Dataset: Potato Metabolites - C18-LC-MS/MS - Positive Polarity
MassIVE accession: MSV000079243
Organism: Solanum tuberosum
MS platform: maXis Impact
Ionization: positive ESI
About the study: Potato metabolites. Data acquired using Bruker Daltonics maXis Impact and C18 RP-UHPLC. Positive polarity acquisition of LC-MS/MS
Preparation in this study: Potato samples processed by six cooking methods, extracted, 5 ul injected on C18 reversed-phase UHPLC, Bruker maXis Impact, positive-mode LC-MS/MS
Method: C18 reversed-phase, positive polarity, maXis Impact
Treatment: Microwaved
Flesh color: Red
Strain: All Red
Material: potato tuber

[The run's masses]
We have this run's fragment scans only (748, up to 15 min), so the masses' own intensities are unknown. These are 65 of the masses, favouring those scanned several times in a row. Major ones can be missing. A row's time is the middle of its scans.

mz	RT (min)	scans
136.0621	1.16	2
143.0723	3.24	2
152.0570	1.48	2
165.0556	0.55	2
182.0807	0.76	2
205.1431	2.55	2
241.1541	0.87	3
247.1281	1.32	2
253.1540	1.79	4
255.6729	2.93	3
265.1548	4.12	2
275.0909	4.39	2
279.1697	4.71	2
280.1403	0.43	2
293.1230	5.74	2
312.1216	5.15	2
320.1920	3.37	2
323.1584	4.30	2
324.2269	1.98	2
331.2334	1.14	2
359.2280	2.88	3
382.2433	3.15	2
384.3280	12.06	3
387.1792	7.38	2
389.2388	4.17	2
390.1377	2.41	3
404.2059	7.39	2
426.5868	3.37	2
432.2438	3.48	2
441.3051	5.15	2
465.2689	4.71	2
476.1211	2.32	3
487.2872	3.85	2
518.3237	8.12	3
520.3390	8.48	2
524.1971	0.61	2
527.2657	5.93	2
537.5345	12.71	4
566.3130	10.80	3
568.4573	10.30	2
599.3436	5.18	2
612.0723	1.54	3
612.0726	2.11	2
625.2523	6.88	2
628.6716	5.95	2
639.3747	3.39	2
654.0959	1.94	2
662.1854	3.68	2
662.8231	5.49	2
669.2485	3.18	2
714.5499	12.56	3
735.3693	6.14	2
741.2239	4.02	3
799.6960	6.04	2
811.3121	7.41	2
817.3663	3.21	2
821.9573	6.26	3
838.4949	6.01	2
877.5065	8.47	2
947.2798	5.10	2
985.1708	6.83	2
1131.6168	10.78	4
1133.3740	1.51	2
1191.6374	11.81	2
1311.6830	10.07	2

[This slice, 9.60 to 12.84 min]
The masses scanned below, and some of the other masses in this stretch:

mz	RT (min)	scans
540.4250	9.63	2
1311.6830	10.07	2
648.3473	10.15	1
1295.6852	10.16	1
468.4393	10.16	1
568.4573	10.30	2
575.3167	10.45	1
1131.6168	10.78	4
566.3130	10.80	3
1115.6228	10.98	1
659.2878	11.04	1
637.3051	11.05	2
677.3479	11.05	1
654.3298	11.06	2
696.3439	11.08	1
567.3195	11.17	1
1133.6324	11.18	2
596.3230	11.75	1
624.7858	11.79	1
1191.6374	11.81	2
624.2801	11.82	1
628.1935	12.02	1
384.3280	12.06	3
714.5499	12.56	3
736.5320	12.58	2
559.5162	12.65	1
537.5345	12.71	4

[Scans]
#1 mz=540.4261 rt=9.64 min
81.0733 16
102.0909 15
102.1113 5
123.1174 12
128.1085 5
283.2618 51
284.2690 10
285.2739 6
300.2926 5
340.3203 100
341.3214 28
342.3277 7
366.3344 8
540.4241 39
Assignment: Best ion formula, uncertain: C31H58NO6+. A better scan would help confirm this.
Assigned peaks:
102.0909 C5H12NO+
123.1174 C9H15+
283.2618 C18H35O2+
340.3203 C21H42NO2+
540.4241 C31H58NO6+ precursor

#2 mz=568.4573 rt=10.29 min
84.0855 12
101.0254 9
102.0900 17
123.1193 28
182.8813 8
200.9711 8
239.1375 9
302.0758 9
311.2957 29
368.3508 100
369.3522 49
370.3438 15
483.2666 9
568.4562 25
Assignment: Likely formula C33H61NO6 ([M+H]+, ion C33H62NO6+). A better scan would help confirm this.
Assigned peaks:
311.2957 C20H39O2+
368.3508 C23H46NO2+
568.4562 C33H62NO6+ precursor
Structure candidates for C33H61NO6 [M+H]+, most likely first:
0.15 CCCCCCCCCCCCCCCCCC(=O)OCCN1C(C)(C)CC(OC(=O)CCC(=O)O)CC1(C)C (in silico)
0.85 something else

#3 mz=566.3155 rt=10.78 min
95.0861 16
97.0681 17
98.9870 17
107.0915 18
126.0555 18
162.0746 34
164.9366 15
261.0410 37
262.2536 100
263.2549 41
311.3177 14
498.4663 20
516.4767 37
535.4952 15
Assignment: Small ions: 95.0861 C7H11+. No formula scored well. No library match.

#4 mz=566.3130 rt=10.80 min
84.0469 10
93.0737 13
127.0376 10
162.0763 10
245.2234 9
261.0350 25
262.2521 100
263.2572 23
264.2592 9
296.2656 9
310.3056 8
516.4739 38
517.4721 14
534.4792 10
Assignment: No formula scored well. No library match.

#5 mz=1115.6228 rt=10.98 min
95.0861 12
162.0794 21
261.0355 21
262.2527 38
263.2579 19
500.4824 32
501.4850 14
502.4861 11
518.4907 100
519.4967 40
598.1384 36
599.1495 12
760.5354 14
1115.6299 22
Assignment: Small ions: 95.0861 C7H11+. No formula scored well. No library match.

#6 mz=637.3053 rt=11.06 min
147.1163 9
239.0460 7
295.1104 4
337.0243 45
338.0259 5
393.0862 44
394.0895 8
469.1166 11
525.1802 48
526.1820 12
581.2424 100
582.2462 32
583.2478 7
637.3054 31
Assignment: Best ion formula, uncertain: C33H51O8P2+.
Assigned peaks:
147.1163 C11H15+
393.0862 C15H23O8P2+
469.1166 C21H27O8P2+
525.1802 C25H35O8P2+
581.2424 C29H43O8P2+ loss of C4H8
637.3054 C33H51O8P2+ precursor

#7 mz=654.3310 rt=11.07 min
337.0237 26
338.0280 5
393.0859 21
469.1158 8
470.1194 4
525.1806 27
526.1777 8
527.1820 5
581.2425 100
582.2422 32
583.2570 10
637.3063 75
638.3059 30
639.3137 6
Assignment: Best ion formula, uncertain: C33H54NO8P2+. The call may need more than this one scan.
Assigned peaks:
337.0237 C11H15O8P2+
393.0859 C15H23O8P2+
469.1158 C21H27O8P2+
525.1806 C25H35O8P2+
526.1777 C24H34NO8P2+
581.2425 C29H43O8P2+ loss of C4H11N
582.2422 C28H42NO8P2+ loss of C5H12
583.2570 C29H45O8P2+ loss of C4H9N
637.3063 C33H51O8P2+ loss of NH3
638.3059 C32H50NO8P2+ loss of CH4

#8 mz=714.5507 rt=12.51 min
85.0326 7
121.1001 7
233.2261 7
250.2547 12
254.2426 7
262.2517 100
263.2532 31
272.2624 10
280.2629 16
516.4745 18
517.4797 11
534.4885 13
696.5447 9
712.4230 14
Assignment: A weak lead: HexCer 34:2;O3, C40H75NO9, [M+H]+.
Assigned peaks:
233.2261 C17H29+
250.2547 C17H32N+
262.2517 C18H32N+
280.2629 C18H34NO+
534.4885 C34H64NO3+
696.5447 C40H74NO8+ loss of H2O

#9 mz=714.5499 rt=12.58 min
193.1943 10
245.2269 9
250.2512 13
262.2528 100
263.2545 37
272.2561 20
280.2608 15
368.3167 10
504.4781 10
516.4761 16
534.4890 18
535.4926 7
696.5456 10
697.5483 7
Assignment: A weak lead: HexCer 34:2;O3, C40H75NO9, [M+H]+.
Assigned peaks:
193.1943 C14H25+
245.2269 C18H29+
262.2528 C18H32N+
368.3167 C22H42NO3+
504.4781 C33H62NO2+
516.4761 C34H62NO2+
534.4890 C34H64NO3+
696.5456 C40H74NO8+ loss of H2O

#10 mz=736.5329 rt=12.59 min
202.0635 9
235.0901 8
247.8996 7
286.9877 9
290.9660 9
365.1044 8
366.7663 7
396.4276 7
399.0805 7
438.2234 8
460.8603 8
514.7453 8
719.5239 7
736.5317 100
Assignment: Elutes with scan 8, and together they fit one molecule, C40H75NO9, as [M+H]+ there and [M+Na]+ here. So this ion is probably C40H75NNaO9+.

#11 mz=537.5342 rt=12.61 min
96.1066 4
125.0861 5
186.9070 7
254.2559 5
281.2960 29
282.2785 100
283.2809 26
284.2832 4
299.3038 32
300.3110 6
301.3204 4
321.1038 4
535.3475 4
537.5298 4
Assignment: Likely formula C34H68N2O2 ([M+H]+, ion C34H69N2O2+). A better scan would help confirm this.
Assigned peaks:
281.2960 C18H37N2+
282.2785 C18H36NO+
537.5298 C34H69N2O2+ precursor
Structure candidates for C34H68N2O2 [M+H]+, most likely first:
0.18 N-[2-(hexadecanoylamino)ethyl]hexadecanamide, CCCCCCCCCCCCCCCC(=O)NCCNC(=O)CCCCCCCCCCCCCCC
0.03 2-hexyl-N-[2-(2-hexyldecanoylamino)ethyl]decanamide, CCCCCCCCC(CCCCCC)C(=O)NCCNC(=O)C(CCCCCC)CCCCCCCC
0.79 something else

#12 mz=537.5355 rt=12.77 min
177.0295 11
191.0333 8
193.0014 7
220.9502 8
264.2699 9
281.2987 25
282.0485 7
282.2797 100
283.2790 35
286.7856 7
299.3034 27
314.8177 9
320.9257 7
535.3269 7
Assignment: Likely formula C34H68N2O2 ([M+H]+, ion C34H69N2O2+). A better scan would help confirm this.
Assigned peaks:
264.2699 C18H34N+
282.2797 C18H36NO+
Structure candidates for C34H68N2O2 [M+H]+, most likely first:
0.16 N-[2-(hexadecanoylamino)ethyl]hexadecanamide, CCCCCCCCCCCCCCCC(=O)NCCNC(=O)CCCCCCCCCCCCCCC
0.84 something else

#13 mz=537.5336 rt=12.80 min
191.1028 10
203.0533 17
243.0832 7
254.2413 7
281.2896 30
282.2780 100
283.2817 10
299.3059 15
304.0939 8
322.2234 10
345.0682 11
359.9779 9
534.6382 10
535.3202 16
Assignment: Best ion formula, uncertain: C34H69N2O2+.
Assigned peaks:
282.2780 C18H36NO+
299.3059 C18H39N2O+
Structure candidates for C34H68N2O2 [M+H]+, most likely first:
0.32 N-[2-(hexadecanoylamino)ethyl]hexadecanamide, CCCCCCCCCCCCCCCC(=O)NCCNC(=O)CCCCCCCCCCCCCCC
0.68 something else

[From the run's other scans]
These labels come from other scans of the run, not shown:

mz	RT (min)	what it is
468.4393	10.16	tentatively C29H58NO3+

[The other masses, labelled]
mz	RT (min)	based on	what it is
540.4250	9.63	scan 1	tentatively C31H58NO6+
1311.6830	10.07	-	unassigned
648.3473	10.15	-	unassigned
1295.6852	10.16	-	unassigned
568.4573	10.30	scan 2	probably C33H61NO6 [M+H]+
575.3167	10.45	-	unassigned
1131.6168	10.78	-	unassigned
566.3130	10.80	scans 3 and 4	unassigned
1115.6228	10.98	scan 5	unassigned
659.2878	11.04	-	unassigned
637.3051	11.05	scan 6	tentatively C33H51O8P2+
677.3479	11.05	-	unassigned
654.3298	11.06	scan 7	tentatively C33H54NO8P2+
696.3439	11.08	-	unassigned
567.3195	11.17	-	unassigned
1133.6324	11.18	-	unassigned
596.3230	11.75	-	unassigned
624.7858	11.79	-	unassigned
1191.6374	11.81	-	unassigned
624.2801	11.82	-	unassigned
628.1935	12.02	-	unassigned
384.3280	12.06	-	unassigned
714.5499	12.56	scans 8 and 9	tentatively HexCer 34:2;O3, C40H75NO9 [M+H]+
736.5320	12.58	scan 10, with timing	probably [M+Na]+ of the molecule that gives 714.5499 (tentatively HexCer 34:2;O3)
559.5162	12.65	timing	probably [M+Na]+ of the molecule that gives 537.5345 (C34H68N2O2)
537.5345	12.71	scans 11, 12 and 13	probably C34H68N2O2 [M+H]+

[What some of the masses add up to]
- At 12.56 min, 2 masses probably come from one molecule, tentatively HexCer 34:2;O3 (C40H75NO9): 714.5499 [M+H]+ and 736.5320 [M+Na]+.
- At 12.71 min, 2 masses probably come from one molecule, C34H68N2O2: 537.5345 [M+H]+ and 559.5162 [M+Na]+.